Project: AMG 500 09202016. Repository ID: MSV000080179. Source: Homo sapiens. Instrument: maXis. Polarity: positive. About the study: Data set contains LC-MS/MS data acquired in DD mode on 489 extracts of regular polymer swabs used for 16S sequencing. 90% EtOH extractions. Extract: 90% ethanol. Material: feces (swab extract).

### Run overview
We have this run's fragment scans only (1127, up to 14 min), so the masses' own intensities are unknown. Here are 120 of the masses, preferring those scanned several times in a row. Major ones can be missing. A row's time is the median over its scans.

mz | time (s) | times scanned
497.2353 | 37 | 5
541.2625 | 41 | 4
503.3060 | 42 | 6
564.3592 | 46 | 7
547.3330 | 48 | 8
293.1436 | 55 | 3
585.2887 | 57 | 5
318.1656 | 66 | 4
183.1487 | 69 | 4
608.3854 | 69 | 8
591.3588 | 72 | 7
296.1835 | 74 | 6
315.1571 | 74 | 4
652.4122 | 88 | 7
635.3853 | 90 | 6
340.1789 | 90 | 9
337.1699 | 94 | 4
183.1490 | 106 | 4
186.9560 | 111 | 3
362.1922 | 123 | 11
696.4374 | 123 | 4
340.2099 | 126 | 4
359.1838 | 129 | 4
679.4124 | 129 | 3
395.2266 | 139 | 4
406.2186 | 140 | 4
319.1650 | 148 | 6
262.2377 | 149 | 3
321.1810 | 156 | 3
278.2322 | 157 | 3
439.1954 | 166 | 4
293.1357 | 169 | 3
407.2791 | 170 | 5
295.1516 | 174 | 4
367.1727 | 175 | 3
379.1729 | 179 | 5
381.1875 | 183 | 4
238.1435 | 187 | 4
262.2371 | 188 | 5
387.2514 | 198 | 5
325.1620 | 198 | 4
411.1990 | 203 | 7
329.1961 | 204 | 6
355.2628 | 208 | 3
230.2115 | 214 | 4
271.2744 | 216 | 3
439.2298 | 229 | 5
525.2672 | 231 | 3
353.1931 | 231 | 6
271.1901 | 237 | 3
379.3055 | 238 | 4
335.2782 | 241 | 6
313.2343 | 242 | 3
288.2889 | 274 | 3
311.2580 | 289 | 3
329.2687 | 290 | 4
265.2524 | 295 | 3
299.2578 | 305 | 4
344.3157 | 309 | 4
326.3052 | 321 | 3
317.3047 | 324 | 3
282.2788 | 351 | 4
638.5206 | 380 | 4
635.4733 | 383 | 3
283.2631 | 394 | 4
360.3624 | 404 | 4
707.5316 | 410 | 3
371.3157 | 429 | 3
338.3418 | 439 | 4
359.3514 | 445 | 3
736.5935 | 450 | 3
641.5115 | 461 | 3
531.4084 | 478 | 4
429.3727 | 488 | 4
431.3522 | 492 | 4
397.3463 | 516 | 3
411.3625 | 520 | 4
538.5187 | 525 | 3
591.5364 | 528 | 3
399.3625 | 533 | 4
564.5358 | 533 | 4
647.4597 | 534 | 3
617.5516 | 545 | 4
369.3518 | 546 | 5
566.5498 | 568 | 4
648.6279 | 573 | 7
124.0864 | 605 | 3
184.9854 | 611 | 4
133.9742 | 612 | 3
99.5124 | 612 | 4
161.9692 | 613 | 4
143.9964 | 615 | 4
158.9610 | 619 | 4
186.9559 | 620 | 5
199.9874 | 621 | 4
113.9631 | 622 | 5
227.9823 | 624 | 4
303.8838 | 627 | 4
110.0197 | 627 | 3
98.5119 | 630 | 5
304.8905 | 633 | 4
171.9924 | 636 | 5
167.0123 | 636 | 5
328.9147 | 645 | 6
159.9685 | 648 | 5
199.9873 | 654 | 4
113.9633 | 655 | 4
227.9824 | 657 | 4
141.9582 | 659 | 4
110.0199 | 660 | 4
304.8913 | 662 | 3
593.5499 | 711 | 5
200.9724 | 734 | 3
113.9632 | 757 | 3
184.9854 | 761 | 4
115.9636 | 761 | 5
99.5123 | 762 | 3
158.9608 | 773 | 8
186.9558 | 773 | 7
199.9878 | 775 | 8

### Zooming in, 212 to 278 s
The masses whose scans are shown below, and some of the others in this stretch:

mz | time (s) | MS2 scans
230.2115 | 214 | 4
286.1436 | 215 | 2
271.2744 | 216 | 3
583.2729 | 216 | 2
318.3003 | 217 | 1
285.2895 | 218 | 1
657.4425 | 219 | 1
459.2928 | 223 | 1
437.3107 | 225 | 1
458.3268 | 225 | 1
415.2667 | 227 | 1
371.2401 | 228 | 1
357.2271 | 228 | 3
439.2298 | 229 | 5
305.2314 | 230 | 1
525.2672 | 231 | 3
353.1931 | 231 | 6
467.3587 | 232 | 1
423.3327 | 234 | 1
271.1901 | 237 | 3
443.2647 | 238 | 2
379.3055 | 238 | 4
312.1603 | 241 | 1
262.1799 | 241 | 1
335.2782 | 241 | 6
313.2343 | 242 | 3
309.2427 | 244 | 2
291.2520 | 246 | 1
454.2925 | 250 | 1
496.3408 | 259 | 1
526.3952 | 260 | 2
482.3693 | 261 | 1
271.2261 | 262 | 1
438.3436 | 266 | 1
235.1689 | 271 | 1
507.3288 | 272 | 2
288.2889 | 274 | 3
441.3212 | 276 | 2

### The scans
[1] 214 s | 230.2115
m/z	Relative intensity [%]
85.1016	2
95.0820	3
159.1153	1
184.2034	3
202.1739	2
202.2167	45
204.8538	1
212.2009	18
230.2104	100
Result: Likely formula C13H27NO2 ([M+H]+, ion C13H28NO2+). (p = 0.97).
Peaks: 85.1016 = C6H13+ | 202.2167 = C12H28NO+ (CO lost) | 212.2009 = C13H26NO+ (H2O lost) | 230.2104 = precursor

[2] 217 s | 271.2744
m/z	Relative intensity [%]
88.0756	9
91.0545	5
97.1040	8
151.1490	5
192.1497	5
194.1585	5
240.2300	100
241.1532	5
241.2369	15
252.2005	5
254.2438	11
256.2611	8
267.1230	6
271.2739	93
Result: Ion formula probably C16H35N2O+.

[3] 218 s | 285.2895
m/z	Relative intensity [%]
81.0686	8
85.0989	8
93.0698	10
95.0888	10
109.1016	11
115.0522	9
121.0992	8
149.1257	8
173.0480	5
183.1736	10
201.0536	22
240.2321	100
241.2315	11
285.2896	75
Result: Likely formula C17H36N2O ([M+H]+, ion C17H37N2O+). (p = 0.92).
Peaks: 81.0686 = C6H9+ | 93.0698 = C7H9+ | 109.1016 = C8H13+ | 183.1736 = C12H23O+ | 240.2321 = C15H30NO+ (C2H7N lost) | 285.2896 = precursor
Ranked candidates for C17H36N2O [M+H]+: N-[3-(Dimethylamino)propyl]dodecanamide, CCCCCCCCCCCC(=O)NCCCN(C)C 23% | something else 77%

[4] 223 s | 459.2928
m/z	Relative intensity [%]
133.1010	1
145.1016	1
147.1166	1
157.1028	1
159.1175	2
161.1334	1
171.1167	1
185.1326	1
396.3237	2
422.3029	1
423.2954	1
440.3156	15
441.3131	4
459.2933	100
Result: Small ions: 171.1167 C13H15+, 147.1166 C11H15+, 145.1016 C11H13+, 133.1010 C10H13+.

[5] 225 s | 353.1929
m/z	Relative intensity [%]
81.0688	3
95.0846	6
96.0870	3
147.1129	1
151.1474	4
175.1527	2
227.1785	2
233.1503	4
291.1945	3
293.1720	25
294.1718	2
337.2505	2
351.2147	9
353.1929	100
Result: Ion formula probably C17H30NaO6+. A better scan would help confirm this. (p = 0.87).
Peaks: 81.0688 = C6H9+ | 95.0846 = C7H11+ | 151.1474 = C11H19+ | 233.1503 = C13H22NaO2+ | 293.1720 = C15H26NaO4+ (C2H4O2 lost) | 353.1929 = precursor

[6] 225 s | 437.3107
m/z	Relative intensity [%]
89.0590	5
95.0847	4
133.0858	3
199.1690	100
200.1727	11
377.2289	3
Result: [M+H]+ of C22H44O8; best candidate, uncertain: CCCCCCCCCC(=O)OCCOCCOCCOCCOCCOCCO. (p = 0.57). Class: Fatty Acyls.
Peaks: 89.0590 = C4H9O2+ | 199.1690 = C12H23O2+
Ranked candidates for C22H44O8 [M+H]+: CCCCCCCCCC(=O)OCCOCCOCCOCCOCCOCCO 57% | something else 43%

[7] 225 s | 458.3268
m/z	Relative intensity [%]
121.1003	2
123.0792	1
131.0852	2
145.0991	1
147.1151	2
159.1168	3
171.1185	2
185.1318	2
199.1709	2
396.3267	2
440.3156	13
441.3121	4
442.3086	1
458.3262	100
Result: Composition C28H44NO4+; not identified further. (p = 0.95).
Peaks: 121.1003 = C9H13+ | 123.0792 = C8H11O+ | 131.0852 = C10H11+ | 159.1168 = C12H15+ | 185.1318 = C14H17+ | 396.3267 = C27H42NO+ (CH2O3 lost) | 440.3156 = C28H42NO3+ (H2O lost) | 458.3262 = precursor

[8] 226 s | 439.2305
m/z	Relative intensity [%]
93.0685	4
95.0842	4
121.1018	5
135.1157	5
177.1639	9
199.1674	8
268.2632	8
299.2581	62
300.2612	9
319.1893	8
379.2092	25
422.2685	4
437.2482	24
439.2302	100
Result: Likely formula C21H36O8 ([M+Na]+, ion C21H36NaO8+). (p = 0.98).
Peaks: 135.1157 = C10H15+ | 177.1639 = C13H21+ | 199.1674 = C12H23O2+ | 299.2581 = C18H35O3+ | 319.1893 = C19H27O4+ | 439.2302 = precursor

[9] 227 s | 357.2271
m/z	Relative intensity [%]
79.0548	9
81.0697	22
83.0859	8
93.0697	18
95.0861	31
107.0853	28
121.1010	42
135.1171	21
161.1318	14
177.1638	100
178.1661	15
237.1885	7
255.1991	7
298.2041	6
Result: Likely formula C19H32O6 ([M+H]+, ion C19H33O6+). (p = 0.93).
Peaks: 79.0548 = C6H7+ | 81.0697 = C6H9+ | 83.0859 = C6H11+ | 93.0697 = C7H9+ | 95.0861 = C7H11+ | 107.0853 = C8H11+ | 121.1010 = C9H13+ | 135.1171 = C10H15+ | 161.1318 = C12H17+ | 177.1638 = C13H21+

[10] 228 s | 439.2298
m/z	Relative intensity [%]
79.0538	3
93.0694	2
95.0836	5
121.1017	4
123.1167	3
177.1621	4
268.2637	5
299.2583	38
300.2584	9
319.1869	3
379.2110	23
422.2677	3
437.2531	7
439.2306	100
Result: Likely formula C21H36O8 ([M+Na]+, ion C21H36NaO8+). (p = 0.97).
Peaks: 79.0538 = C6H7+ | 93.0694 = C7H9+ | 121.1017 = C9H13+ | 123.1167 = C9H15+ | 299.2583 = C18H35O3+ | 319.1869 = C17H28NaO4+ | 379.2110 = C21H31O6+ | 439.2306 = precursor

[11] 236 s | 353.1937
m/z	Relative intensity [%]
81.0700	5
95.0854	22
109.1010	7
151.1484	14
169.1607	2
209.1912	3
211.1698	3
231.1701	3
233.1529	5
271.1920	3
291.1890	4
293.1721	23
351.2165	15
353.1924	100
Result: Likely formula C17H30O6 ([M+Na]+, ion C17H30NaO6+). (p = 0.95).
Peaks: 81.0700 = C6H9+ | 95.0854 = C7H11+ | 109.1010 = C8H13+ | 151.1484 = C11H19+ | 231.1701 = C14H24NaO+ | 233.1529 = C15H21O2+ | 293.1721 = C15H26NaO4+ (C2H4O2 lost) | 353.1924 = precursor
Ranked candidates for C17H30O6 [M+Na]+: (3,7-diacetyloxy-2,8-dimethylnonan-5-yl) acetate, CC(=O)OC(CC(OC(C)=O)C(C)C)CC(OC(C)=O)C(C)C 11% | 2,2-bis(acetyloxymethyl)nonyl acetate, CCCCCCCC(COC(C)=O)(COC(C)=O)COC(C)=O 11% | something else 78%

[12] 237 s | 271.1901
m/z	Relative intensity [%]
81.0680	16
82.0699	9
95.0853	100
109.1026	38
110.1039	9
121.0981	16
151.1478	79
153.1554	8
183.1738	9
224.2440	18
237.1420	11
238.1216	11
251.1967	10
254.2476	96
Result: Composition C15H27O4+; not identified further. A better scan would help confirm this.

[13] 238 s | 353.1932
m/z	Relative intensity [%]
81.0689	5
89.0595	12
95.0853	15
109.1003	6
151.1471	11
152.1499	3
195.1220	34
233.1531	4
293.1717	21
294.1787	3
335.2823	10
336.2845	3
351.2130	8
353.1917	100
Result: Likely formula C17H30O6 ([M+Na]+, ion C17H30NaO6+). (p = 0.97).
Peaks: 81.0689 = C6H9+ | 89.0595 = C4H9O2+ | 95.0853 = C7H11+ | 109.1003 = C8H13+ | 151.1471 = C11H19+ | 195.1220 = C8H19O5+ | 233.1531 = C15H21O2+ | 293.1717 = C15H26NaO4+ (C2H4O2 lost) | 353.1917 = precursor
Ranked candidates for C17H30O6 [M+Na]+: CCCCCCCCC(OC(C)=O)C(COC(C)=O)OC(C)=O (in silico) 5% | 2,2-bis(acetyloxymethyl)nonyl acetate, CCCCCCCC(COC(C)=O)(COC(C)=O)COC(C)=O 5% | something else 90%

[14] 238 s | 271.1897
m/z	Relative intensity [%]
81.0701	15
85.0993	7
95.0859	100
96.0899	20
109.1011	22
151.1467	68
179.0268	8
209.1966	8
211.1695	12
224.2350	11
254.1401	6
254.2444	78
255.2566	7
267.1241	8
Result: Likely formula C15H26O4 ([M+H]+, ion C15H27O4+). A better scan would help confirm this. (p = 0.84).
Peaks: 81.0701 = C6H9+ | 95.0859 = C7H11+ | 109.1011 = C8H13+ | 151.1467 = C11H19+ | 211.1695 = C13H23O2+ (C2H4O2 lost)

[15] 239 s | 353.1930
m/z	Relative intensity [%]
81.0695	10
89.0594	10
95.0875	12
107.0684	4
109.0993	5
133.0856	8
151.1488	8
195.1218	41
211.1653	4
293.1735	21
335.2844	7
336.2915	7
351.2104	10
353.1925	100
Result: Ion formula probably C17H30NaO6+. A better scan would help confirm this. (p = 0.80).
Peaks: 81.0695 = C6H9+ | 89.0594 = C4H9O2+ | 133.0856 = C6H13O3+ | 195.1218 = C8H19O5+ | 211.1653 = C11H24NaO2+ | 293.1735 = C17H25O4+ | 353.1925 = precursor

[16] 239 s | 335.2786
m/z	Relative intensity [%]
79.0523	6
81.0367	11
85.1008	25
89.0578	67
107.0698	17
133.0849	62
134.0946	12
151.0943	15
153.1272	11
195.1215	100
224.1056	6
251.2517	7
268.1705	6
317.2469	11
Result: Likely formula C18H38O5 ([M+H]+, ion C18H39O5+). A better scan would help confirm this. (p = 0.77).
Peaks: 85.1008 = C6H13+ | 107.0698 = C4H11O3+ | 153.1272 = C10H17O+ | 195.1215 = C8H19O5+
Ranked candidates for C18H38O5 [M+H]+: 2-[2-[2-(2-decoxyethoxy)ethoxy]ethoxy]ethanol, CCCCCCCCCCOCCOCCOCCOCCO 28% | 2-[2-[2-[2-(3-methylnonoxy)ethoxy]ethoxy]ethoxy]ethanol, CCCCCCC(C)CCOCCOCCOCCOCCO 3% | something else 69%

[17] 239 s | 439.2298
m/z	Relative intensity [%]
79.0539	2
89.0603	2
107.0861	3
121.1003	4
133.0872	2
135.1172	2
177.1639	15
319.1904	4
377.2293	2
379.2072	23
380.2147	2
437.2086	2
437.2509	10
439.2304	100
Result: Likely formula C21H36O8 ([M+Na]+, ion C21H36NaO8+). (p = 0.96). Class: Carboxylic acids and derivatives.
Peaks: 79.0539 = C6H7+ | 89.0603 = C4H9O2+ | 107.0861 = C8H11+ | 121.1003 = C9H13+ | 135.1172 = C10H15+ | 177.1639 = C13H21+ | 319.1904 = C19H27O4+ | 377.2293 = C20H34NaO5+ (CH2O3 lost) | 379.2072 = C19H32NaO6+ (C2H4O2 lost) | 439.2304 = precursor

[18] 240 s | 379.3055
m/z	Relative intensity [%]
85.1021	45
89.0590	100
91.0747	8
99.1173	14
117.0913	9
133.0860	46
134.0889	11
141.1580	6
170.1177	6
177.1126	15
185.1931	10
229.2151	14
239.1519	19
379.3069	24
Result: Likely formula C20H42O6 ([M+H]+, ion C20H43O6+). (p = 0.84). Class: Organooxygen compounds.
Peaks: 89.0590 = C4H9O2+ | 91.0747 = C4H11O2+ | 99.1173 = C7H15+ | 117.0913 = C6H13O2+ | 133.0860 = C6H13O3+ | 229.2151 = C14H29O2+ | 379.3069 = precursor
Ranked candidates for C20H42O6 [M+H]+: 2-[2-[2-[2-(2-decoxyethoxy)ethoxy]ethoxy]ethoxy]ethanol, CCCCCCCCCCOCCOCCOCCOCCOCCO 35% | CCCC(C)CCCCCOCCOCCOCCOCCOCCO 6% | CCCCCCC(C)CCOCCOCCOCCOCCOCCO 6% | CC(C)CCCCCCCOCCOCCOCCOCCOCCO 5% | CCCCCCCC(C)COCCOCCOCCOCCOCCO 4% | something else 44%

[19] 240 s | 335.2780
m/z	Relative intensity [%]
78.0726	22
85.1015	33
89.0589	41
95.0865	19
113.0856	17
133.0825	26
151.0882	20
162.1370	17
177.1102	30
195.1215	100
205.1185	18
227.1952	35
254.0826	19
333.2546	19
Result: Ion formula probably C18H39O5+. Some main peaks are unassigned, so the spectrum may be mixed.

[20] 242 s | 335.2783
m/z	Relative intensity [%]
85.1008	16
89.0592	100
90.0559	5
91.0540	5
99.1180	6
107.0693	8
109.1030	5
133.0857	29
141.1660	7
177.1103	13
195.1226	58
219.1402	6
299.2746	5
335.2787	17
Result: Likely formula C18H38O5 ([M+H]+, ion C18H39O5+). A better scan would help confirm this. (p = 0.77).
Peaks: 85.1008 = C6H13+ | 91.0540 = C7H7+ | 107.0693 = C4H11O3+ | 195.1226 = C8H19O5+ | 335.2787 = precursor
Ranked candidates for C18H38O5 [M+H]+: 2-[2-[2-(2-decoxyethoxy)ethoxy]ethoxy]ethanol, CCCCCCCCCCOCCOCCOCCOCCO 28% | 2-[2-[2-[2-(3-methylnonoxy)ethoxy]ethoxy]ethoxy]ethanol, CCCCCCC(C)CCOCCOCCOCCOCCO 3% | something else 69%

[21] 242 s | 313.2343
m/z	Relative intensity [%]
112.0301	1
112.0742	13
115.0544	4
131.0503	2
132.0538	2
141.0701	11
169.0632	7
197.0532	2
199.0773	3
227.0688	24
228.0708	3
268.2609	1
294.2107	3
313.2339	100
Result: Composition C16H34NaO4+; not identified further. This ion alone may not settle the call.

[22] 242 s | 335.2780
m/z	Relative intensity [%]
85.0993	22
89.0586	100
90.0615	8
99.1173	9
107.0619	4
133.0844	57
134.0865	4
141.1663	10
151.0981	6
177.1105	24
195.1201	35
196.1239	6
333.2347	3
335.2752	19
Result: Composition C18H39O5+; not identified further. A better scan would help confirm this.

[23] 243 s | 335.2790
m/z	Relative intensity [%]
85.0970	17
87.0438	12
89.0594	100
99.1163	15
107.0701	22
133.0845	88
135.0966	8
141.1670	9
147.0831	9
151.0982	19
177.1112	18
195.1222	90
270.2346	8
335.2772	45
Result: Likely formula C18H38O5 ([M+H]+, ion C18H39O5+). A better scan would help confirm this. (p = 0.81).
Peaks: 87.0438 = C4H7O2+ | 99.1163 = C7H15+ | 107.0701 = C4H11O3+ | 195.1222 = C8H19O5+ | 335.2772 = precursor
Ranked candidates for C18H38O5 [M+H]+: 2-[2-[2-(2-decoxyethoxy)ethoxy]ethoxy]ethanol, CCCCCCCCCCOCCOCCOCCOCCO 27% | 2-[2-[2-[2-(3-methylnonoxy)ethoxy]ethoxy]ethoxy]ethanol, CCCCCCC(C)CCOCCOCCOCCOCCO 5% | 2-[2-[2-[2-(2-methylnonoxy)ethoxy]ethoxy]ethoxy]ethanol, CCCCCCCC(C)COCCOCCOCCOCCO 5% | 2-[2-[2-[2-(6-methylnonoxy)ethoxy]ethoxy]ethoxy]ethanol, CCCC(C)CCCCCOCCOCCOCCOCCO 3% | 2-[2-[2-[2-(4-methylnonoxy)ethoxy]ethoxy]ethoxy]ethanol, CCCCCC(C)CCCOCCOCCOCCOCCO 3% | something else 57%

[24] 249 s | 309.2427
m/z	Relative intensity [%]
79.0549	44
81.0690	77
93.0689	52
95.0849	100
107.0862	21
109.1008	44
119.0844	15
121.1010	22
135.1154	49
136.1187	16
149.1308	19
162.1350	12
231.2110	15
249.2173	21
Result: Composition C19H33O3+; not identified further. (p = 1.00).
Peaks: 79.0549 = C6H7+ | 81.0690 = C6H9+ | 93.0689 = C7H9+ | 95.0849 = C7H11+ | 107.0862 = C8H11+ | 109.1008 = C8H13+ | 119.0844 = C9H11+ | 121.1010 = C9H13+ | 135.1154 = C10H15+ | 231.2110 = C17H27+ (C2H6O3 lost)

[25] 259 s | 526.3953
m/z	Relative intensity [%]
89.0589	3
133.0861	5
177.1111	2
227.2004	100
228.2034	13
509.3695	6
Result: [M+NH4]+ of C26H52O9; probably CCCCCCCCCCCC(=O)OCCOCCOCCOCCOCCOCCOCCO or a near isomer. (p = 0.73). Class: Fatty Acyls.
Peaks: 133.0861 = C6H13O3+ | 227.2004 = C14H27O2+ | 509.3695 = C26H53O9+ (NH3 lost)

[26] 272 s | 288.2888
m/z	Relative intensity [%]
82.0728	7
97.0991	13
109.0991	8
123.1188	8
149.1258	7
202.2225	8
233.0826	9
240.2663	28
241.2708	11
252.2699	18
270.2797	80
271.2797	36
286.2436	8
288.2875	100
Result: Likely formula C17H37NO2 ([M+H]+, ion C17H38NO2+).

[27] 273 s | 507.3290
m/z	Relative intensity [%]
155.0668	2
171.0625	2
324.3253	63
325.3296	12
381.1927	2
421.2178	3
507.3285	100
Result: Ion formula probably C27H48NaO7+. This ion alone may not settle the call.

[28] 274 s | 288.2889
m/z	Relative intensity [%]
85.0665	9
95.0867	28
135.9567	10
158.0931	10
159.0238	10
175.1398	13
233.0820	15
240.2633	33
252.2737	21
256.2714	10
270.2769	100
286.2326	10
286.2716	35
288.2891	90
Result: Composition C17H38NO2+; not identified further.

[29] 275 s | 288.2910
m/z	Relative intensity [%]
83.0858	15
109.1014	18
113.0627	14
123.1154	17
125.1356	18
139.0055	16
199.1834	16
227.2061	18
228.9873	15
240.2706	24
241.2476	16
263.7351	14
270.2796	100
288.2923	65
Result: Formula candidates: C17H38NO2+, score 0.33. Neutral losses: H2O to 270.2796. Small ions: 83.0858 C6H11+.

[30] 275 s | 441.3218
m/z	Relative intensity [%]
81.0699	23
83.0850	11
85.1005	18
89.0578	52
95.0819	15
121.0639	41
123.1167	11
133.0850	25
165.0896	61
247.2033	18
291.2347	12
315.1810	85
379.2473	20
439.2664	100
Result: Likely formula C25H44O6 ([M+H]+, ion C25H45O6+). (p = 0.77).
Peaks: 81.0699 = C6H9+ | 83.0850 = C6H11+ | 85.1005 = C6H13+ | 121.0639 = C8H9O+ | 123.1167 = C9H15+ | 165.0896 = C10H13O2+ | 315.1810 = C16H27O6+ | 379.2473 = C22H35O5+
Ranked candidates for C25H44O6 [M+H]+: CCCCCCC(C)(C)c1ccc(OCCOCCOCCOCCOCCO)cc1 20% | CCCCCCCCCc1ccc(OCCOCCOCCOCCOCCO)cc1 12% | something else 68%

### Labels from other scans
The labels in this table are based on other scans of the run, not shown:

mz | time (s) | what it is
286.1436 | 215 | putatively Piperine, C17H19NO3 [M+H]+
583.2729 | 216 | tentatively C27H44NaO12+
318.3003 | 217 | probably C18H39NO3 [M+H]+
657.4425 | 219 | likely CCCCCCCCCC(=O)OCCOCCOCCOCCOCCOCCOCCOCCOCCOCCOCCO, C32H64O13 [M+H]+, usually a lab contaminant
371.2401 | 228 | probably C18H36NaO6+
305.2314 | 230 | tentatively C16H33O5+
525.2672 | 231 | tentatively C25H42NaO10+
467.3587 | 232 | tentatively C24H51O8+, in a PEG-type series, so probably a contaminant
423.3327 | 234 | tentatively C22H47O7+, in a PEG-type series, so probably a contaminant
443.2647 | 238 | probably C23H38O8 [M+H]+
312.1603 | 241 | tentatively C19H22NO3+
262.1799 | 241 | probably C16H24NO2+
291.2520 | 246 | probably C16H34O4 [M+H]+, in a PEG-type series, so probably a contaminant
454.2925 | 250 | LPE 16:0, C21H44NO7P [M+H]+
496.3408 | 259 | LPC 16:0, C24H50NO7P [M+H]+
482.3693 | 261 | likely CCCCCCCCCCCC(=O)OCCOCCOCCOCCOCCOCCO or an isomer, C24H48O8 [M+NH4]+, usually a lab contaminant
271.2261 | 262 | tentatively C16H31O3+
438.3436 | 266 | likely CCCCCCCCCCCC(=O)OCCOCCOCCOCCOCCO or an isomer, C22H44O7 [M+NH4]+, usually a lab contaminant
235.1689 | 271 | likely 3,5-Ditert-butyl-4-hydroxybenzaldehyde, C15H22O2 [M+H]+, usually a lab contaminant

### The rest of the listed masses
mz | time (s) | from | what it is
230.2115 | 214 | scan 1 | probably C13H27NO2 [M+H]+
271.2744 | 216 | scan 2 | tentatively C16H35N2O+
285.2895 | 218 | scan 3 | probably C17H36N2O [M+H]+
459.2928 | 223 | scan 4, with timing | probably [M+Na]+ of the molecule that gives 437.3107 (tentatively CCCCCCCCCC(=O)OCCOCCOCCOCCOCCOCCO), usually a lab contaminant
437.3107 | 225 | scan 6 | tentatively CCCCCCCCCC(=O)OCCOCCOCCOCCOCCOCCO, C22H44O8 [M+H]+, usually a lab contaminant
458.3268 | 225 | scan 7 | C28H44NO4+
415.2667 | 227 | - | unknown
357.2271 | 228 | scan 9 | probably C19H32O6 [M+H]+
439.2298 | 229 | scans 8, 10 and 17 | probably C21H36O8 [M+Na]+
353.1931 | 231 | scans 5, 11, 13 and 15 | probably C17H30O6 [M+Na]+
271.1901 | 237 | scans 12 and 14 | probably C15H26O4 [M+H]+
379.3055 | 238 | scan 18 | probably C20H42O6 [M+H]+, in a PEG-type series, so probably a contaminant
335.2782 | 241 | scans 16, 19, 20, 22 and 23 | probably C18H38O5 [M+H]+, in a PEG-type series, so probably a contaminant
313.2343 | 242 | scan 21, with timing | probably [M+Na]+ of the molecule that gives 291.2520 (C16H34O4), in a PEG-type series, so probably a contaminant
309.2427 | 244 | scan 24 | C19H33O3+
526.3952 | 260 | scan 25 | likely CCCCCCCCCCCC(=O)OCCOCCOCCOCCOCCOCCOCCO or an isomer, C26H52O9 [M+NH4]+, usually a lab contaminant
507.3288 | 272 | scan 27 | tentatively C27H48NaO7+
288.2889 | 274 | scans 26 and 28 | probably C17H37NO2 [M+H]+
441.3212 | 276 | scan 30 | probably C25H44O6 [M+H]+

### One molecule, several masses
- At 225 s, 2 masses probably come from one molecule, tentatively CCCCCCCCCC(=O)OCCOCCOCCOCCOCCOCCO (C22H44O8), usually a lab contaminant: 437.3107 [M+H]+ and 459.2928 [M+Na]+.
- At 246 s, 2 masses probably come from one molecule, C16H34O4, in a PEG-type series, so probably a contaminant: 291.2520 [M+H]+ and 313.2343 [M+Na]+.